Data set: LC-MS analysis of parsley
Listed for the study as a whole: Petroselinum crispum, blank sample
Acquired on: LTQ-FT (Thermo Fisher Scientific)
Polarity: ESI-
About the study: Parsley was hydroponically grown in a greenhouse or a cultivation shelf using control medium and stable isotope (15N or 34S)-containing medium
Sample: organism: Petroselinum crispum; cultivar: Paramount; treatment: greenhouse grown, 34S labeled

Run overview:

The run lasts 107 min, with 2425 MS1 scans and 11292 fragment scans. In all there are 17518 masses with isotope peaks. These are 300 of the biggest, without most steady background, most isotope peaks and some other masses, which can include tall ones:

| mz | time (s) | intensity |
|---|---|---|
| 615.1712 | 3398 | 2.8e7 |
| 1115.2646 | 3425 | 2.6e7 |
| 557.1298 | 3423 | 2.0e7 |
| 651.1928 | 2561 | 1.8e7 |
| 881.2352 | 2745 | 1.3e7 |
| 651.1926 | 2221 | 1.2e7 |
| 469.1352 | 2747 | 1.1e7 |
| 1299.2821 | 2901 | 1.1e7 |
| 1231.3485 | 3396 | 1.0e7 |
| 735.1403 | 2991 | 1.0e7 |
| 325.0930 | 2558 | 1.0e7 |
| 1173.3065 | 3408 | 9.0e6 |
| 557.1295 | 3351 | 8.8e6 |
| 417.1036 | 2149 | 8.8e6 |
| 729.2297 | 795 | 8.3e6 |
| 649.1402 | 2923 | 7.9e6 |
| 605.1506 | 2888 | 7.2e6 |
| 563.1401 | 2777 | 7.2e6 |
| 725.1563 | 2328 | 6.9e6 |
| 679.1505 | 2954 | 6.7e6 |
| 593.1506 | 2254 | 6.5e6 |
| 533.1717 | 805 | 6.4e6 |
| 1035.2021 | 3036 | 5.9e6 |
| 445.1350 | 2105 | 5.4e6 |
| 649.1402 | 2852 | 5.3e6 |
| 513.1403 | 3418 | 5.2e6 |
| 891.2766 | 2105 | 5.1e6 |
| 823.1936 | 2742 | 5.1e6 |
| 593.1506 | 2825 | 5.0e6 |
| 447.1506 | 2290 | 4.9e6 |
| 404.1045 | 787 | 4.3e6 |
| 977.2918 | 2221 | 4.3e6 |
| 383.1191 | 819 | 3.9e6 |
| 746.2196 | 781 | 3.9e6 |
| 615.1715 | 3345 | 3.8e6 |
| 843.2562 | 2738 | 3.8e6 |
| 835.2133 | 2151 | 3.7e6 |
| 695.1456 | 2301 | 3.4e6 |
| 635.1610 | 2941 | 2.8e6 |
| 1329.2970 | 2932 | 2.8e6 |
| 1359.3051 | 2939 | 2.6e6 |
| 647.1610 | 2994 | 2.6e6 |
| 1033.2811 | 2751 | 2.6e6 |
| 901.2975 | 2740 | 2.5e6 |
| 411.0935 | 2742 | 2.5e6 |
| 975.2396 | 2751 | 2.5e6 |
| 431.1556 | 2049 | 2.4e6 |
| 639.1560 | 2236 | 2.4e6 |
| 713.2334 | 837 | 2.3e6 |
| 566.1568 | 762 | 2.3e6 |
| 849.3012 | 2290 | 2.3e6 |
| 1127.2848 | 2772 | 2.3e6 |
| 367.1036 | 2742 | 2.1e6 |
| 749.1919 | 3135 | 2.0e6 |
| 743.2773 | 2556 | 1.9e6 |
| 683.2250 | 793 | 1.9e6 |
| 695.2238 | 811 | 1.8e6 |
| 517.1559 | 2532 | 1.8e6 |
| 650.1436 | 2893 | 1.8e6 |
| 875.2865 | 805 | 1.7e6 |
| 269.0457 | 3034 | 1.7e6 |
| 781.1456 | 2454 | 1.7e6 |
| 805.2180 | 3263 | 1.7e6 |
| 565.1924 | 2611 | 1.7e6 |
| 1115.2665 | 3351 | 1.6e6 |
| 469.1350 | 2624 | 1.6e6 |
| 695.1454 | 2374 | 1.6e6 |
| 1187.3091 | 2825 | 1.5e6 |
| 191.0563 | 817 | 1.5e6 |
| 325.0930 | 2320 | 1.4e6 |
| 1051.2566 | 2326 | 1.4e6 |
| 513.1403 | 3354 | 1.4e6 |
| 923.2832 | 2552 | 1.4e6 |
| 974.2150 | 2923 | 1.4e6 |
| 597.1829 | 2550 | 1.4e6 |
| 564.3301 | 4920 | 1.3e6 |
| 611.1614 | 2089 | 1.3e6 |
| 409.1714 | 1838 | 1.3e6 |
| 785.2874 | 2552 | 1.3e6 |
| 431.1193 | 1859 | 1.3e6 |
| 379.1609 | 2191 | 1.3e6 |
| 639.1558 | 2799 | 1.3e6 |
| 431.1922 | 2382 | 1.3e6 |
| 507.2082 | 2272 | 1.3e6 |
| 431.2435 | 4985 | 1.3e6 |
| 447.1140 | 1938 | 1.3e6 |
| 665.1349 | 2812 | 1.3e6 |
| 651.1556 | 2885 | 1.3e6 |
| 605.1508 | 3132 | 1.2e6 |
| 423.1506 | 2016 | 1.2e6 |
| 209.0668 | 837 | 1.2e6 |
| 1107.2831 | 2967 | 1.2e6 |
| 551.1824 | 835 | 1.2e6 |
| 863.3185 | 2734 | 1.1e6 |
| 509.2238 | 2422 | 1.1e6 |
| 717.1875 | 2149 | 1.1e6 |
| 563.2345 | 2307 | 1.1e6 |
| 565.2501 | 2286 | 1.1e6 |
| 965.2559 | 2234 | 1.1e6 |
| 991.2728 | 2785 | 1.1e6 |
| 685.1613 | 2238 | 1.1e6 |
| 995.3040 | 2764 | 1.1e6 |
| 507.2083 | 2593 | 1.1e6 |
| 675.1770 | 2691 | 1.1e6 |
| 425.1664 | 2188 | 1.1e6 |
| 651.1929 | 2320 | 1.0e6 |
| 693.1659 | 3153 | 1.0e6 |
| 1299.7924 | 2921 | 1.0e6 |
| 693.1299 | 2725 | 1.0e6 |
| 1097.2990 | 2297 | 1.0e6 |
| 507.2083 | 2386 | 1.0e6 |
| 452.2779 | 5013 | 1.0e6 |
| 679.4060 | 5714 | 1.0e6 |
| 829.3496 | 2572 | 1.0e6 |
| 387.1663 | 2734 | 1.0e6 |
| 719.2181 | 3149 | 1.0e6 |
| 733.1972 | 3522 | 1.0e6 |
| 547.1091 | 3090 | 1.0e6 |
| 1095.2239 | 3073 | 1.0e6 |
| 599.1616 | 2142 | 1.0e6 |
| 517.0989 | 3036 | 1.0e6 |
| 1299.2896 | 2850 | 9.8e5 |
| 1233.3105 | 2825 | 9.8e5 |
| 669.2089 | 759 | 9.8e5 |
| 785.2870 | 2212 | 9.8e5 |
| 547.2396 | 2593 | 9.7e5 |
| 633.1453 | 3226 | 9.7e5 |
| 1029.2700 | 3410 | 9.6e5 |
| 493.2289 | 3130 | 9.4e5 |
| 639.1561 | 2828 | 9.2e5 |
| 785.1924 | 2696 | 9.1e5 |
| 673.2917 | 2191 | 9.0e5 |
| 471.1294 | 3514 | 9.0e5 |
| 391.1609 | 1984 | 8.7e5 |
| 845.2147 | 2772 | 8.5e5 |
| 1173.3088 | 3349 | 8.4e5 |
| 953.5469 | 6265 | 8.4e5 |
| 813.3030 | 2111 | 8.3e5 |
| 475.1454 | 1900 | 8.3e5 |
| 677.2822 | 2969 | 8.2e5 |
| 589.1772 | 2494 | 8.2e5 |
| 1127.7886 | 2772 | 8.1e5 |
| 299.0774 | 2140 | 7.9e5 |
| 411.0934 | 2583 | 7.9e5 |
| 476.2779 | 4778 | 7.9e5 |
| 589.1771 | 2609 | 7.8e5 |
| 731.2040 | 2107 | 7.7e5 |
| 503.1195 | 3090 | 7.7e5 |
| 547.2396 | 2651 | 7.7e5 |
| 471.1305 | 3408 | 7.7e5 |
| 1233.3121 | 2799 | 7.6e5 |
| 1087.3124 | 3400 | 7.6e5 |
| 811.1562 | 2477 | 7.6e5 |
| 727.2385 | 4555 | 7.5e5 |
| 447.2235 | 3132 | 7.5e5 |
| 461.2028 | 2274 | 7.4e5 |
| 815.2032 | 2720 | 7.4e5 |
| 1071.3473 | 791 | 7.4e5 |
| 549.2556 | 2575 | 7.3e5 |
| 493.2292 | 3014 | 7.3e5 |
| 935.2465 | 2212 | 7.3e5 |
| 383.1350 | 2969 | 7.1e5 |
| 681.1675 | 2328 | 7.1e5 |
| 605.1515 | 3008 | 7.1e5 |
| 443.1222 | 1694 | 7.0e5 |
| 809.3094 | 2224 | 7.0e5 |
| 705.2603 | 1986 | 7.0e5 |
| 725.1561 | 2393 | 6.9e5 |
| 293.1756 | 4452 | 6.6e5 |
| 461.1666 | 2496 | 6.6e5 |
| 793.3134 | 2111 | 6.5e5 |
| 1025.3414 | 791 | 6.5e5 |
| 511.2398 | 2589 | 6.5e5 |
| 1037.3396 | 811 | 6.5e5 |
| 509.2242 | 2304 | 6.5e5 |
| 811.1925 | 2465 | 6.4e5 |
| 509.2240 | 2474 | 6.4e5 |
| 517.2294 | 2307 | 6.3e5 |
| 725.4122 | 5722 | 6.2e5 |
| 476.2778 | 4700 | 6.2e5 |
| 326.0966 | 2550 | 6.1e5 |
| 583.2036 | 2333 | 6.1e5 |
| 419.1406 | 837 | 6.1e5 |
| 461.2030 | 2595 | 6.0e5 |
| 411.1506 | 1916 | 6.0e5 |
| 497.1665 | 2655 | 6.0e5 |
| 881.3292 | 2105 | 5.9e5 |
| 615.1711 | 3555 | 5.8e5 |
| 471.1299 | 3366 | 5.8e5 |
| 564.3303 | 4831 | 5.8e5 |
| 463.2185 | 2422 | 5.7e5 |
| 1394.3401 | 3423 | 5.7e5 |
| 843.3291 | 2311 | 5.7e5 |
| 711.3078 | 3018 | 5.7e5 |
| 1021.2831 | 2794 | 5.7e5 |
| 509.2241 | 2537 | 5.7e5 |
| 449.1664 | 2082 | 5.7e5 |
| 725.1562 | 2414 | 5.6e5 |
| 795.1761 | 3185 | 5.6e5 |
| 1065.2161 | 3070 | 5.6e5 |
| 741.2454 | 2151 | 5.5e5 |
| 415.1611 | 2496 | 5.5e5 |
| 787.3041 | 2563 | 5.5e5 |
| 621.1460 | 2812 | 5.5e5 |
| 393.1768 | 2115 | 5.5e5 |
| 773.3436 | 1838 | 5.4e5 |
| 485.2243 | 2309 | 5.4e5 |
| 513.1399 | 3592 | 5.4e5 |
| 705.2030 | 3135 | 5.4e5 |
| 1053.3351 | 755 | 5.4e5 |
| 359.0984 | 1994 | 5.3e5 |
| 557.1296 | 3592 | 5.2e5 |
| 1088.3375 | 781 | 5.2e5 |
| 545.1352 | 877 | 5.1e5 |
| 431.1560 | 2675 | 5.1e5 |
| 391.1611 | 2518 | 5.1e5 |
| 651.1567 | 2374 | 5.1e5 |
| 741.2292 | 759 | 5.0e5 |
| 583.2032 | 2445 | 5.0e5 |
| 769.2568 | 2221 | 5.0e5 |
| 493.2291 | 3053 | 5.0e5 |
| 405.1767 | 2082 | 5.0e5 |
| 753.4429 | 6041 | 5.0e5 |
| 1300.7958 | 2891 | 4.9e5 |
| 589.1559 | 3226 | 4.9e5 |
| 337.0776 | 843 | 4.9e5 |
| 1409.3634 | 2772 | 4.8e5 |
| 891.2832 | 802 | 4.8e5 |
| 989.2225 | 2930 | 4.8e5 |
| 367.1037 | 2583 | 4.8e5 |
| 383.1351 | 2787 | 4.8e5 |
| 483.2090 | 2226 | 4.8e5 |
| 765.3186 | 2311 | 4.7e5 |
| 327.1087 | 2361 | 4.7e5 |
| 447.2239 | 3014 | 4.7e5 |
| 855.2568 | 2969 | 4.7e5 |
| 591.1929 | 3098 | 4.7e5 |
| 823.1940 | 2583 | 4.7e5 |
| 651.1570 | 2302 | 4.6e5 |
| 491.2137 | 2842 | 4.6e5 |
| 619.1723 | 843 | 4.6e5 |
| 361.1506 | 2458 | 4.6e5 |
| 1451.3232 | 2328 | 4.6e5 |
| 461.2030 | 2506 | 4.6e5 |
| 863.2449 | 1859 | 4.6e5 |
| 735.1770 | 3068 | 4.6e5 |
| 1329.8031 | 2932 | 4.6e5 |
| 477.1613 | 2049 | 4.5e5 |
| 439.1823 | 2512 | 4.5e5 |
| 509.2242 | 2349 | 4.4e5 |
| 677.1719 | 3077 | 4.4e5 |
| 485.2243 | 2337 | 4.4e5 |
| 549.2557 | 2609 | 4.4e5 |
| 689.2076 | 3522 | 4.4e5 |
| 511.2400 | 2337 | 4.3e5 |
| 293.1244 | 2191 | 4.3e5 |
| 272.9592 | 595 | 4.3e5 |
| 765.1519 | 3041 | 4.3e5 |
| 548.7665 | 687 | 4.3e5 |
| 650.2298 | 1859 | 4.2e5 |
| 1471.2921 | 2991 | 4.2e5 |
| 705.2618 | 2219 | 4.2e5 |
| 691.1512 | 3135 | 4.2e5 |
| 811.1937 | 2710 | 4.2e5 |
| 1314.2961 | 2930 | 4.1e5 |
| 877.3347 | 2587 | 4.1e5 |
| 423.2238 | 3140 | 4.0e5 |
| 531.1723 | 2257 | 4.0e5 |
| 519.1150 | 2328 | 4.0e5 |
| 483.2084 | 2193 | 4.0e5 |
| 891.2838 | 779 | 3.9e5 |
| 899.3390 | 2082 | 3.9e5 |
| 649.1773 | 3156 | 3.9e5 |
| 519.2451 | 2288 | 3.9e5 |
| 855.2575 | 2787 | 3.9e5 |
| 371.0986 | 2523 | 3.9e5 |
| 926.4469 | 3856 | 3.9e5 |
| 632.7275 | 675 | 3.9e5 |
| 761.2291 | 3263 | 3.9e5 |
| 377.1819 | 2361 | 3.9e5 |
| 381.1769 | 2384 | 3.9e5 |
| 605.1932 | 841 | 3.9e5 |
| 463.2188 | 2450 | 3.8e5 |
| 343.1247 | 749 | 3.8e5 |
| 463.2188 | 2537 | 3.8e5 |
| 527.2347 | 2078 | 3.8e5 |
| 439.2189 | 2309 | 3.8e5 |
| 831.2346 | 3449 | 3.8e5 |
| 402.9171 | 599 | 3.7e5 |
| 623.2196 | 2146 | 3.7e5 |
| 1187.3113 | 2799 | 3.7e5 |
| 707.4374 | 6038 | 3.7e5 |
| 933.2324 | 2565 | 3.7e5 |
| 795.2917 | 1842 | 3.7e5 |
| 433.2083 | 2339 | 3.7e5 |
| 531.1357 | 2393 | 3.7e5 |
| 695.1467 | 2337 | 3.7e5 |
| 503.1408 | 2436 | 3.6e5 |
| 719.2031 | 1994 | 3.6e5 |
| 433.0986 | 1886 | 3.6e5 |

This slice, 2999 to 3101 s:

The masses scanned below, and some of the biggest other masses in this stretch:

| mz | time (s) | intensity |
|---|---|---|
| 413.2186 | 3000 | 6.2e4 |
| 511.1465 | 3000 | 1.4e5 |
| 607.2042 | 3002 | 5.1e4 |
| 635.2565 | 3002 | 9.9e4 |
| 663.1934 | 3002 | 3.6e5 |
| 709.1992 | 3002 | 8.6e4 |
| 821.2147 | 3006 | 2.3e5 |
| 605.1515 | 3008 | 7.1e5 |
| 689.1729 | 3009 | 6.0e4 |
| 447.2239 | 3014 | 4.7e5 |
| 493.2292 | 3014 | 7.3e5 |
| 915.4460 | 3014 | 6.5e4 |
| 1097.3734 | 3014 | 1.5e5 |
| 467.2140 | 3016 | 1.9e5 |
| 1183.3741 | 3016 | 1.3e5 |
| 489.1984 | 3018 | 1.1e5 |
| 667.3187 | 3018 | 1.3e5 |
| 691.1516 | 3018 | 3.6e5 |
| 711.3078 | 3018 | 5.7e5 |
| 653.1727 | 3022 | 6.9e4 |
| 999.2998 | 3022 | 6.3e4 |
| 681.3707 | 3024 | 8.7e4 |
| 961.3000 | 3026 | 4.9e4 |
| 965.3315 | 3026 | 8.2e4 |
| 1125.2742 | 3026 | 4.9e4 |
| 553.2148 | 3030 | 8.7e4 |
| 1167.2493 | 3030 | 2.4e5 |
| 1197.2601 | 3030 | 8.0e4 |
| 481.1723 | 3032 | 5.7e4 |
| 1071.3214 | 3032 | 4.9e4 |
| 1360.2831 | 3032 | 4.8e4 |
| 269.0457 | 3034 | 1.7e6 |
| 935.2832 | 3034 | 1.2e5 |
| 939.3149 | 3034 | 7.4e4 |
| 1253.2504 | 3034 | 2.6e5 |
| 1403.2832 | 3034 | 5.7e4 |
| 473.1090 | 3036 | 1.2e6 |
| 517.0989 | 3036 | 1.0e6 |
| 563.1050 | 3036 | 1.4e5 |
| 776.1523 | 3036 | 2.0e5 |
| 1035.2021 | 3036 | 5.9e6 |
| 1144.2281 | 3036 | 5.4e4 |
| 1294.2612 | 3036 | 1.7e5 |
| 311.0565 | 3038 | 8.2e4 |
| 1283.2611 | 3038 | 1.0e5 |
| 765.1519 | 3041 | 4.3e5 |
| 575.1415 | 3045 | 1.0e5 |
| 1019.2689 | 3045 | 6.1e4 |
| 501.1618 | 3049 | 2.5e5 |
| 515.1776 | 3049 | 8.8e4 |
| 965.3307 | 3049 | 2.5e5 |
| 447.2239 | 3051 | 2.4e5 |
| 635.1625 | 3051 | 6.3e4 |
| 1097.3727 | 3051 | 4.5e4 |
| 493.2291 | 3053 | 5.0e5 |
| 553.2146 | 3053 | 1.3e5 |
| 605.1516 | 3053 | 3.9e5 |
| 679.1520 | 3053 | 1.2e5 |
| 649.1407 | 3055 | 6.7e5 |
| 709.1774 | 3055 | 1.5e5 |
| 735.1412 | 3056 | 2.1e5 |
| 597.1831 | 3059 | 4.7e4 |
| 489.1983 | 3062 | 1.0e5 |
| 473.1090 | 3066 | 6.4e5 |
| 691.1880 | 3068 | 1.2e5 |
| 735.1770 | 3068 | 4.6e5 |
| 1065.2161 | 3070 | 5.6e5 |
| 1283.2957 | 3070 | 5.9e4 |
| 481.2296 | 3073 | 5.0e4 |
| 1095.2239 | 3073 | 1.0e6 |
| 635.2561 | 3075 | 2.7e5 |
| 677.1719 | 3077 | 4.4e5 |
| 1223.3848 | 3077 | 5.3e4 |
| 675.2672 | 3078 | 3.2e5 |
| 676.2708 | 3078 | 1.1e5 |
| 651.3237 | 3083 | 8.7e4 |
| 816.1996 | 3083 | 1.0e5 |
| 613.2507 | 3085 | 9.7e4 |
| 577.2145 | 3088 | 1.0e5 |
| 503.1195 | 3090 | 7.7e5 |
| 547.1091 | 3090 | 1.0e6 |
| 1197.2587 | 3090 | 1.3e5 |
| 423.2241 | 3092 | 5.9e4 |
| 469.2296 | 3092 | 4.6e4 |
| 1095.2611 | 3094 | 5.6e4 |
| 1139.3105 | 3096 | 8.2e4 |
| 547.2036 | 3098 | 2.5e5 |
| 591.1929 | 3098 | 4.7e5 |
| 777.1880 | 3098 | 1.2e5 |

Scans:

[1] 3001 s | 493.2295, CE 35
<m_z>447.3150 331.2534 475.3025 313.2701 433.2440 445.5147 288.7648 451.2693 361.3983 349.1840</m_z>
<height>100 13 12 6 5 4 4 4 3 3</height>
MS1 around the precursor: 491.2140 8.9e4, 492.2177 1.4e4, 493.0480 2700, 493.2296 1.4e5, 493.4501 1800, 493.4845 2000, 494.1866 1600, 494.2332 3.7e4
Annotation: Best ion formula, uncertain: C22H37O12-. A better scan would help confirm this. Some main peaks are unassigned, so the spectrum may be mixed.

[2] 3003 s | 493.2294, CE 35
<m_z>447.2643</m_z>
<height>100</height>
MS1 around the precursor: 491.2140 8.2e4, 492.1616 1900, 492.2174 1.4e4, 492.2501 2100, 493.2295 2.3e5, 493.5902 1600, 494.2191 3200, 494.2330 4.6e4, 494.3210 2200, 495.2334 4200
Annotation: Best ion formula, uncertain: C22H37O12-. A better scan would help confirm this. Some main peaks are unassigned, so the spectrum may be mixed.

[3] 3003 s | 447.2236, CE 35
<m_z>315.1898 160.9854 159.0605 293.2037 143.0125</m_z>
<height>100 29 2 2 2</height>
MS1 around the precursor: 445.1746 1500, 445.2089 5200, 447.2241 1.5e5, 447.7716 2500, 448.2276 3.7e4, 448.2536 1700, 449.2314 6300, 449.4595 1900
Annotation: Best ion formula, uncertain: C21H35O10-. This ion alone may not settle the call. Some main peaks are unassigned, so the spectrum may be mixed.

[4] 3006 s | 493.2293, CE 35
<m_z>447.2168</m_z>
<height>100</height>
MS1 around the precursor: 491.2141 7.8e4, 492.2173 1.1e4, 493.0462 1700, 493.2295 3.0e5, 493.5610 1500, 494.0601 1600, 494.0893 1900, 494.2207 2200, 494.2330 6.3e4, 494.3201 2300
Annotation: Best ion formula, uncertain: C22H37O12-. A better scan would help confirm this.

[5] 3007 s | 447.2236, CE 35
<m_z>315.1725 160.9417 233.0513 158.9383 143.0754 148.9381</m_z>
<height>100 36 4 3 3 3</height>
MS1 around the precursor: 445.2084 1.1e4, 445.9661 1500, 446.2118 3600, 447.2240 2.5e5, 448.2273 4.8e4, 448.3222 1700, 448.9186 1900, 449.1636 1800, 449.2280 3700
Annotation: Best ion formula, uncertain: C21H35O10-. This ion alone may not settle the call. Some main peaks are unassigned, so the spectrum may be mixed.

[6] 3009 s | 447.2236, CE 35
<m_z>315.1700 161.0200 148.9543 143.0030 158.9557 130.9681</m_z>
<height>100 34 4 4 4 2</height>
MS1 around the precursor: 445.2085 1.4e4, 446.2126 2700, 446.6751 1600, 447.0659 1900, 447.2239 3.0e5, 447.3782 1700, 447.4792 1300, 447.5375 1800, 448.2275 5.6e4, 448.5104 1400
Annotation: Best ion formula, uncertain: C21H35O10-. This ion alone may not settle the call. Some main peaks are unassigned, so the spectrum may be mixed.

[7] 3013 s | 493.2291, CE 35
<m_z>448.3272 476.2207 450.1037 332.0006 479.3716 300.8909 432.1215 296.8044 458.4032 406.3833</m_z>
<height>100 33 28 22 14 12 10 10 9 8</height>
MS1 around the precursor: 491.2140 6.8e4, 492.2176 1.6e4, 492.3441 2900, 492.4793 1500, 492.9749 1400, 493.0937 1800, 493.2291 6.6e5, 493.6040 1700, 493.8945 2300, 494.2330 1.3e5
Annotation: Best ion formula, uncertain: C22H37O12-. Some main peaks are unassigned, so the spectrum may be mixed.

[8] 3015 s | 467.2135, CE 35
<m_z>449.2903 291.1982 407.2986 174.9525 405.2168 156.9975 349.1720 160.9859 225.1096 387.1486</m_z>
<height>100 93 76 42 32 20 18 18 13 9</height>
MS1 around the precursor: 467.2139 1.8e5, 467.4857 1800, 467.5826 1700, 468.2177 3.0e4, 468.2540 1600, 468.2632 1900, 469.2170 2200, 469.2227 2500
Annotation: Best ion formula, uncertain: C20H35O12-. A better scan would help confirm this. Some main peaks are unassigned, so the spectrum may be mixed.

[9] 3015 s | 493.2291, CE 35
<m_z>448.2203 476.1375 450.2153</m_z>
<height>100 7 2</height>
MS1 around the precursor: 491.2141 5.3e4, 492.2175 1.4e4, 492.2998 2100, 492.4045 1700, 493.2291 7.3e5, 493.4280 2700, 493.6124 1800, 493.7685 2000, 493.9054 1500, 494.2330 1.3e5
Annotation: Best ion formula, uncertain: C22H37O12-. A better scan would help confirm this. Some main peaks are unassigned, so the spectrum may be mixed.

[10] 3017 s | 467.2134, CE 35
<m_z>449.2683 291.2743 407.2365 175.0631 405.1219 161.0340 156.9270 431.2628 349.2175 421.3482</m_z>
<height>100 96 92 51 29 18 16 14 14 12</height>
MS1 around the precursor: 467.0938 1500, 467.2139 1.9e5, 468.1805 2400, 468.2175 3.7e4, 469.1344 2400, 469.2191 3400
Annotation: Best ion formula, uncertain: C20H35O12-. A better scan would help confirm this. Some main peaks are unassigned, so the spectrum may be mixed.

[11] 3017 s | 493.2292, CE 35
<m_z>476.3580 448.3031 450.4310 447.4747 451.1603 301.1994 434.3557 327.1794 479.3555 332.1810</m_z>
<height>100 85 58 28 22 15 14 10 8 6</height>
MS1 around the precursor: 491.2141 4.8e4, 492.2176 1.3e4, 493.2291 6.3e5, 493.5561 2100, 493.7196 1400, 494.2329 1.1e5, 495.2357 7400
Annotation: Composition C22H37O12-; not identified further. This ion alone may not settle the call. Some main peaks are unassigned, so the spectrum may be mixed.

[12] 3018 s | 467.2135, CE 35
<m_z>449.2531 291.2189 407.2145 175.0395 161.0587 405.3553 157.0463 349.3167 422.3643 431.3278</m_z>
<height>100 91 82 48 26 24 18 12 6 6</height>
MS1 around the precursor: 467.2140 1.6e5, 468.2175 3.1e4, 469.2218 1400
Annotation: Best ion formula, uncertain: C20H35O12-. A better scan would help confirm this.

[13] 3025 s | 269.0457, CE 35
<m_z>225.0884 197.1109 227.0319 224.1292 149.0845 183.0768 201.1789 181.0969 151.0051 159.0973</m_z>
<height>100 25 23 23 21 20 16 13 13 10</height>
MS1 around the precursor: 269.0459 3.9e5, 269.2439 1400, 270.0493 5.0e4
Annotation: Best ion formula, uncertain: C15H9O5-.

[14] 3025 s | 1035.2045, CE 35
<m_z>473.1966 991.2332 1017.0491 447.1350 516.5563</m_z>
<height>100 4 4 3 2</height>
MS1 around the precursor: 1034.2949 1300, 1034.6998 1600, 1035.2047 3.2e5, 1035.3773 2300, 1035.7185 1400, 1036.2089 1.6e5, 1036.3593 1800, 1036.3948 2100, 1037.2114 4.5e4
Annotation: Best ion formula, uncertain: C48H43O26-.
Fragment ions:
  m/z 473.1966 C29H29O6-

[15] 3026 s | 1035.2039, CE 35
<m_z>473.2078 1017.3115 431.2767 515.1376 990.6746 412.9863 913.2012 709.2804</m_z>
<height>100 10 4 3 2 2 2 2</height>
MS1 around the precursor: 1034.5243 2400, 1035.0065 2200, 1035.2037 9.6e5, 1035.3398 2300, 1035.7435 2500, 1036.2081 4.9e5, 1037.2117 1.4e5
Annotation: Best ion formula, uncertain: C48H43O26-. A better scan would help confirm this.

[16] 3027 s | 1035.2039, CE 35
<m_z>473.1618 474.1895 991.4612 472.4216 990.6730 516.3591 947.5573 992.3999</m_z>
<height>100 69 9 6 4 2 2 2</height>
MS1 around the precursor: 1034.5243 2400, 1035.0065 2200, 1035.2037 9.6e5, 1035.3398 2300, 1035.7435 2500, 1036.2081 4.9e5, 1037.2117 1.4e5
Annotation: Best ion formula, uncertain: C48H43O26-.
Fragment ions:
  m/z 474.1895 C25H30O9-•
  m/z 473.1618 C28H25O7-

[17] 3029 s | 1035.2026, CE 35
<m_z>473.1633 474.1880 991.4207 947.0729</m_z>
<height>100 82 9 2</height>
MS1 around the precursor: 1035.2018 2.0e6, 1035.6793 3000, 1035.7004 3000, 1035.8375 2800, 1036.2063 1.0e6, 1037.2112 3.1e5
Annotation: Best ion formula, uncertain: C48H43O26-. A better scan would help confirm this.

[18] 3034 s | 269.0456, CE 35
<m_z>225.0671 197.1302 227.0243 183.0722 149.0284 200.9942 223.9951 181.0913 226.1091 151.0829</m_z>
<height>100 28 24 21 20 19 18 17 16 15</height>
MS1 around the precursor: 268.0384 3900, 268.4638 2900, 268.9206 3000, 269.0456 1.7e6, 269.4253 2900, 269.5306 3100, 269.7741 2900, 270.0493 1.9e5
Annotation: Composition C15H9O5-; not identified further. A better scan would help confirm this.

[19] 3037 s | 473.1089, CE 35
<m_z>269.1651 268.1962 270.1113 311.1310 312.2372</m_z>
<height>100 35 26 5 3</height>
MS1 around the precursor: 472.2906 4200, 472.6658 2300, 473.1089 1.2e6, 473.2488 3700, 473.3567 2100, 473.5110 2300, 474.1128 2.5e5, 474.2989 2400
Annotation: Composition C23H21O11-; not identified further. A better scan would help confirm this. Some main peaks are unassigned, so the spectrum may be mixed.

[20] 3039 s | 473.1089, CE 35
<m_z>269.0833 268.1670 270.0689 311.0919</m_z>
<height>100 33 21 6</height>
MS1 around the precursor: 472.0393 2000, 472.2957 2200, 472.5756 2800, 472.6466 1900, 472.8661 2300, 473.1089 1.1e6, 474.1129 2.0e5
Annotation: Composition C23H21O11-; not identified further. A better scan would help confirm this.

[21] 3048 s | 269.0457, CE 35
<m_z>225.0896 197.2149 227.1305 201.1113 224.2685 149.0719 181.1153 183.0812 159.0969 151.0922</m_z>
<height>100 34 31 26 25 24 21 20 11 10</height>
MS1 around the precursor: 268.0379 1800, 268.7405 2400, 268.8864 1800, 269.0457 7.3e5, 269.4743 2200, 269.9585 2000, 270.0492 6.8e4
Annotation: Composition C15H9O5-; not identified further. A better scan would help confirm this.

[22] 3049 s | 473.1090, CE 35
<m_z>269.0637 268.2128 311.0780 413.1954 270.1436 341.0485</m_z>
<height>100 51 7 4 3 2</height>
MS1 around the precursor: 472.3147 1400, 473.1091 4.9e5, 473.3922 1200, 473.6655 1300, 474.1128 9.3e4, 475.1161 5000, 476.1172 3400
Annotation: Composition C23H21O11-; not identified further. A better scan would help confirm this. Some main peaks are unassigned, so the spectrum may be mixed.

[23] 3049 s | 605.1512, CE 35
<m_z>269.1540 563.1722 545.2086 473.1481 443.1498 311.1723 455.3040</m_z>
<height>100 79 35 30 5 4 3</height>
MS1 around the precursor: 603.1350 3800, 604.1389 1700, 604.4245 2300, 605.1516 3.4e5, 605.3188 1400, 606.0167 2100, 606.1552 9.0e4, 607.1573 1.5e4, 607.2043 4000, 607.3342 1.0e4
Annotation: Best ion formula, uncertain: C28H29O15-.

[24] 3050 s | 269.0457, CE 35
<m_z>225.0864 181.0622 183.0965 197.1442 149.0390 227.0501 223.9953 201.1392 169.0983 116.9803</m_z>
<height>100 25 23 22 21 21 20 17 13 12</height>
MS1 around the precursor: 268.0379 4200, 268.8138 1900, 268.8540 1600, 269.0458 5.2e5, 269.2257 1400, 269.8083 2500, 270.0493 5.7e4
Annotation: Composition C15H9O5-; not identified further. A better scan would help confirm this.

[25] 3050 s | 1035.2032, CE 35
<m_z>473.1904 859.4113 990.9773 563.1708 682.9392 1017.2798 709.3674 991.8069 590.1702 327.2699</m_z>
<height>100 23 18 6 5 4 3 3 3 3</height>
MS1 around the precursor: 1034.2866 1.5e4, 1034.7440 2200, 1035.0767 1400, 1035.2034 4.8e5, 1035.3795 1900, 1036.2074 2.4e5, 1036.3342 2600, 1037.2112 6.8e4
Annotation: Best ion formula, uncertain: C48H43O26-.
Fragment ions:
  m/z 473.1904 C36H25O-

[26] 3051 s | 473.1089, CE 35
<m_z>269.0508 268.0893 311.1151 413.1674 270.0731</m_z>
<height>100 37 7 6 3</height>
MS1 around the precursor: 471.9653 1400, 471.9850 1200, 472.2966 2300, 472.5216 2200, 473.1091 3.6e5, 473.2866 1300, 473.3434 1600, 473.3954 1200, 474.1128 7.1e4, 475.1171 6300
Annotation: C23H21O11-; most likely C23H22O11 as [M-H]-. No structure assigned. A better scan would help confirm this.
Fragment ions:
  m/z 269.0508 C8H13O10-
  m/z 268.0893 C20H12O-•

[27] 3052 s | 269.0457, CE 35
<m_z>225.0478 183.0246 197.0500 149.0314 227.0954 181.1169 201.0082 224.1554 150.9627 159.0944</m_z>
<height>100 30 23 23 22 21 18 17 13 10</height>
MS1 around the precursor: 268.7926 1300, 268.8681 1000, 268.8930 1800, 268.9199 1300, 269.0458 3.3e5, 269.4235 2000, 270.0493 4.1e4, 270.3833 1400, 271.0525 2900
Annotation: Composition C15H9O5-; not identified further. A better scan would help confirm this.

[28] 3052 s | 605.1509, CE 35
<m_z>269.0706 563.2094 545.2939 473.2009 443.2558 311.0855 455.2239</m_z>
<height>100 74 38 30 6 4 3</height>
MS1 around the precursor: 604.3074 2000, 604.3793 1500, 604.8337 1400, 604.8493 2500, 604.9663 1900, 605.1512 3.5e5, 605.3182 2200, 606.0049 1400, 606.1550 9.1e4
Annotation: Composition C28H29O15-; not identified further. A better scan would help confirm this. Some main peaks are unassigned, so the spectrum may be mixed.

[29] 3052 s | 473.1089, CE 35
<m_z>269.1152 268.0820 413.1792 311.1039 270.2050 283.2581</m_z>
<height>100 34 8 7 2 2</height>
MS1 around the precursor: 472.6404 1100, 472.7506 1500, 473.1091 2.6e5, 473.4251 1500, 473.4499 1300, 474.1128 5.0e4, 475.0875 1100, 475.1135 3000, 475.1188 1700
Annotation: Composition C23H21O11-; not identified further. A better scan would help confirm this. Some main peaks are unassigned, so the spectrum may be mixed.

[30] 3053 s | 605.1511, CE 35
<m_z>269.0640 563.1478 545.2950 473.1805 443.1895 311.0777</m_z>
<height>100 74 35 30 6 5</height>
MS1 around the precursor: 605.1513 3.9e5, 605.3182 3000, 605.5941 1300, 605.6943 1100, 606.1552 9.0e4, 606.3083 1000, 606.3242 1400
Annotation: Composition C28H29O15-; not identified further. A better scan would help confirm this.

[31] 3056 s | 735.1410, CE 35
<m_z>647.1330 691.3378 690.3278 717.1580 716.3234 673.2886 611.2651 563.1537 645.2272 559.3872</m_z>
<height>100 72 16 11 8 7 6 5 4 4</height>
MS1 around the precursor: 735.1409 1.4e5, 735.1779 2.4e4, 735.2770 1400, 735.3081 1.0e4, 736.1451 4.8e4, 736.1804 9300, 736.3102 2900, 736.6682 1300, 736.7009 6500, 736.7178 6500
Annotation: Best ion formula, uncertain: C32H31O20-. Some main peaks are unassigned, so the spectrum may be mixed.

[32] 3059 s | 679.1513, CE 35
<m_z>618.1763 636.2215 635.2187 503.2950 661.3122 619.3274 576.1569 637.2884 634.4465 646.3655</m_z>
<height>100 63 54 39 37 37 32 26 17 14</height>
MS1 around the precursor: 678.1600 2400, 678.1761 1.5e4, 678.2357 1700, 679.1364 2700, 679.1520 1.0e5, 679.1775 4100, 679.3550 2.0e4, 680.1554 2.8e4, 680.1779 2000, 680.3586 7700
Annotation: Best ion formula, uncertain: C30H31O18-. A better scan would help confirm this. Some main peaks are unassigned, so the spectrum may be mixed.

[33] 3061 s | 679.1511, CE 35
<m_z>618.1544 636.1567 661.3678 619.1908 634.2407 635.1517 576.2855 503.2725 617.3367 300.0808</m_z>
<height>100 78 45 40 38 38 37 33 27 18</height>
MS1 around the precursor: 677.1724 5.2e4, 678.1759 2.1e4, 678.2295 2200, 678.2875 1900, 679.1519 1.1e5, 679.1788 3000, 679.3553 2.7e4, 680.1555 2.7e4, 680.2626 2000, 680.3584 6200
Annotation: Best ion formula, uncertain: C30H31O18-. A better scan would help confirm this. Some main peaks are unassigned, so the spectrum may be mixed.

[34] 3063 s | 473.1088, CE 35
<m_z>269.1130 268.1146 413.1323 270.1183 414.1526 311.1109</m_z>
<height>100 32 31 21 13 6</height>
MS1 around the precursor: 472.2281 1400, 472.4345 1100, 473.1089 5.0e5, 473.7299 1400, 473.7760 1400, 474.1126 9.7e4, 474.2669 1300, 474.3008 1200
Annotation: Composition C23H21O11-; not identified further. A better scan would help confirm this. Some main peaks are unassigned, so the spectrum may be mixed.

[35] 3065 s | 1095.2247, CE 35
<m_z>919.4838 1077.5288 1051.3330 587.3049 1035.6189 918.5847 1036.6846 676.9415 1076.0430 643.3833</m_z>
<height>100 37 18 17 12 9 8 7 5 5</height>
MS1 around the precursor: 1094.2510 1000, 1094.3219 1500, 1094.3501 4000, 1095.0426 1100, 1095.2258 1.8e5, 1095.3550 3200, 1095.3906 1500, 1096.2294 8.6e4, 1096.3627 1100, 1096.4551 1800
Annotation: Best ion formula, uncertain: C50H47O28-. This ion alone may not settle the call. Some main peaks are unassigned, so the spectrum may be mixed.

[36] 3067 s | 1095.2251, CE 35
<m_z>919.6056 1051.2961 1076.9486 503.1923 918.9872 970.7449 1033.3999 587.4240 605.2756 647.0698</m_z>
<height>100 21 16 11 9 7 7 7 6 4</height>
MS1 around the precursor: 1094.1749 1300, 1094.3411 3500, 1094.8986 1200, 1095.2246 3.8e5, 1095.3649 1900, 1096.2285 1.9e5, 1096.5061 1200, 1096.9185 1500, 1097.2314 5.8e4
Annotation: Best ion formula, uncertain: C50H47O28-. Some main peaks are unassigned, so the spectrum may be mixed.

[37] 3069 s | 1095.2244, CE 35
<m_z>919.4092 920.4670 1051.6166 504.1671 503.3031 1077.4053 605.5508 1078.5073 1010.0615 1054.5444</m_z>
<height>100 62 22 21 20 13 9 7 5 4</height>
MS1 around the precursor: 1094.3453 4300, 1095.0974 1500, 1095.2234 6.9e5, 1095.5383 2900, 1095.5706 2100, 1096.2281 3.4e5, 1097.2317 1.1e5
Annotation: Best ion formula, uncertain: C50H47O28-. Some main peaks are unassigned, so the spectrum may be mixed.

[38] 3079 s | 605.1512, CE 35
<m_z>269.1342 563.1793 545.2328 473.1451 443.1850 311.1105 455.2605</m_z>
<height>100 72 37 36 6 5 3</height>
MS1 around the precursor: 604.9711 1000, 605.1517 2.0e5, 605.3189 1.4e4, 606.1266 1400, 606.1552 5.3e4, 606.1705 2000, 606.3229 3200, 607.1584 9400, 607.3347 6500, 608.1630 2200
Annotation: Best ion formula, uncertain: C28H29O15-.
Fragment ions:
  m/z 473.1451 C24H25O10- (C4H4O5 lost)
  m/z 269.1342 C21H17-

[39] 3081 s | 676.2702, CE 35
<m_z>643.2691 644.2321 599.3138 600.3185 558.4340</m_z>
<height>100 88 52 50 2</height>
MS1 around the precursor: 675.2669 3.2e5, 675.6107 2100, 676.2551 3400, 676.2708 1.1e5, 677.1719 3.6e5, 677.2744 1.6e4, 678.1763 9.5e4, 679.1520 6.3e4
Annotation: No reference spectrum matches. Tentative formulas, best first: C37H43FN3O4S2-, score 0.21.

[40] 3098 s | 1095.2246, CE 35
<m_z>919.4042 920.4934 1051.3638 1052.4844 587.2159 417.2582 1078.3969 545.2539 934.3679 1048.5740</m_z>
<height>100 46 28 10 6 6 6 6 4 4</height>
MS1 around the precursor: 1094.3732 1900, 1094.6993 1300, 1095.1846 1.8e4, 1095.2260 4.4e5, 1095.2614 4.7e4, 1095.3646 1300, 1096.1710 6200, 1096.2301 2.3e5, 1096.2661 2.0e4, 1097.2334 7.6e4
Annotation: Best ion formula, uncertain: C50H47O28-. Some main peaks are unassigned, so the spectrum may be mixed.

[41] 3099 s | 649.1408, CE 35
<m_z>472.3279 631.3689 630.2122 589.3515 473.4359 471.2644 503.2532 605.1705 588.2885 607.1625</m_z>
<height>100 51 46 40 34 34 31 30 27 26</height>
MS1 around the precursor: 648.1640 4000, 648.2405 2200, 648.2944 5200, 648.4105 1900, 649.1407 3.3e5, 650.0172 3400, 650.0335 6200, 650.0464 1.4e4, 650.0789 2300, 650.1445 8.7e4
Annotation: Best ion formula, uncertain: C29H29O17-. Some main peaks are unassigned, so the spectrum may be mixed.

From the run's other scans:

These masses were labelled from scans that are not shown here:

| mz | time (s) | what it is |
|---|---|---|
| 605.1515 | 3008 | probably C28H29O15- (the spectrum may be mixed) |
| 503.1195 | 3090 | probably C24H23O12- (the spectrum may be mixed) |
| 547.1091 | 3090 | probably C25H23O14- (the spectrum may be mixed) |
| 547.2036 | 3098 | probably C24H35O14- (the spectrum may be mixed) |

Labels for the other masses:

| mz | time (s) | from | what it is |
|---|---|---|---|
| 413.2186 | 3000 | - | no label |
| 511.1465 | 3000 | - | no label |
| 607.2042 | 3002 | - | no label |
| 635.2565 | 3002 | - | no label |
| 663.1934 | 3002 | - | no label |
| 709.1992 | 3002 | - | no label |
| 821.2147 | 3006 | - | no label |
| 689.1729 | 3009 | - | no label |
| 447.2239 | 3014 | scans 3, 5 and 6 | tentatively C21H35O10- (the spectrum may be mixed) |
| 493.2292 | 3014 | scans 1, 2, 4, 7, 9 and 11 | tentatively C22H37O12- (the spectrum may be mixed) |
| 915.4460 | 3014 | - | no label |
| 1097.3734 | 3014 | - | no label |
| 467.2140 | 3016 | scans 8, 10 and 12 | tentatively C20H35O12- (the spectrum may be mixed) |
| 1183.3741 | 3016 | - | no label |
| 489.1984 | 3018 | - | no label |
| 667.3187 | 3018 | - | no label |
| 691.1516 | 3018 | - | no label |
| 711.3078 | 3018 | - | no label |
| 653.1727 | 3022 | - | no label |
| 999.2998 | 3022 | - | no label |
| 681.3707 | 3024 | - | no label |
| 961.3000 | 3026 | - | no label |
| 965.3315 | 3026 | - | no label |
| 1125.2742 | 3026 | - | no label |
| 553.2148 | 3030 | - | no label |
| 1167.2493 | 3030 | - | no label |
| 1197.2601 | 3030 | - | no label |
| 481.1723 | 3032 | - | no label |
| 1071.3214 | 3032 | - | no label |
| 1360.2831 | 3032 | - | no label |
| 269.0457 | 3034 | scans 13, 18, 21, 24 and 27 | tentatively C15H9O5- |
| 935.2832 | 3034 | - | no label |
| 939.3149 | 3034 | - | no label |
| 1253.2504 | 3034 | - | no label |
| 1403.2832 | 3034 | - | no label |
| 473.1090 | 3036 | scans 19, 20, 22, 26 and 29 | probably C23H22O11 [M-H]- |
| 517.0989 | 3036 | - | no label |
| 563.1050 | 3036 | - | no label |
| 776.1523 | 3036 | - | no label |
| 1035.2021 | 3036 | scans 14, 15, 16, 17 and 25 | tentatively C48H43O26- |
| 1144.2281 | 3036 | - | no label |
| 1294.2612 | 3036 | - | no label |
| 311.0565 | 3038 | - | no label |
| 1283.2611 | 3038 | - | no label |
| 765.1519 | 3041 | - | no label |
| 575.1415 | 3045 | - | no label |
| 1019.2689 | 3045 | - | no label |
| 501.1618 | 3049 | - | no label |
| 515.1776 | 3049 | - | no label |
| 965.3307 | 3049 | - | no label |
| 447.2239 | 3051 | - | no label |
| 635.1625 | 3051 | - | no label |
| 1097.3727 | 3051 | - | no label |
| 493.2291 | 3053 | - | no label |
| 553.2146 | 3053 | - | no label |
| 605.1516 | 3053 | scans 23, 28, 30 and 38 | tentatively C28H29O15- |
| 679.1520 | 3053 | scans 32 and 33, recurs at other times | tentatively C30H31O18- (the spectrum may be mixed) (perhaps background, or a peak's tail) |
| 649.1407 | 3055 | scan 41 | tentatively C29H29O17- (the spectrum may be mixed) |
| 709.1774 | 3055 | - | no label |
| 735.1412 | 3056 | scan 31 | tentatively C32H31O20- (the spectrum may be mixed) |
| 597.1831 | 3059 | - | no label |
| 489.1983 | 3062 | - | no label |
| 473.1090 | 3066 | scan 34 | probably C23H21O11- (the spectrum may be mixed) |
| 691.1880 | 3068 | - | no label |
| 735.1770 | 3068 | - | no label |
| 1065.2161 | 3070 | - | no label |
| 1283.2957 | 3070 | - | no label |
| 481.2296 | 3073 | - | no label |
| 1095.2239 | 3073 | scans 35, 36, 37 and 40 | tentatively C50H47O28- (the spectrum may be mixed) |
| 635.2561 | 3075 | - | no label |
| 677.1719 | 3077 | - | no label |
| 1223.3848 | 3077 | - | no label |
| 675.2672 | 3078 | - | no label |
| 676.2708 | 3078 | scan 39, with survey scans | probably an isotope peak of 675.2672 |
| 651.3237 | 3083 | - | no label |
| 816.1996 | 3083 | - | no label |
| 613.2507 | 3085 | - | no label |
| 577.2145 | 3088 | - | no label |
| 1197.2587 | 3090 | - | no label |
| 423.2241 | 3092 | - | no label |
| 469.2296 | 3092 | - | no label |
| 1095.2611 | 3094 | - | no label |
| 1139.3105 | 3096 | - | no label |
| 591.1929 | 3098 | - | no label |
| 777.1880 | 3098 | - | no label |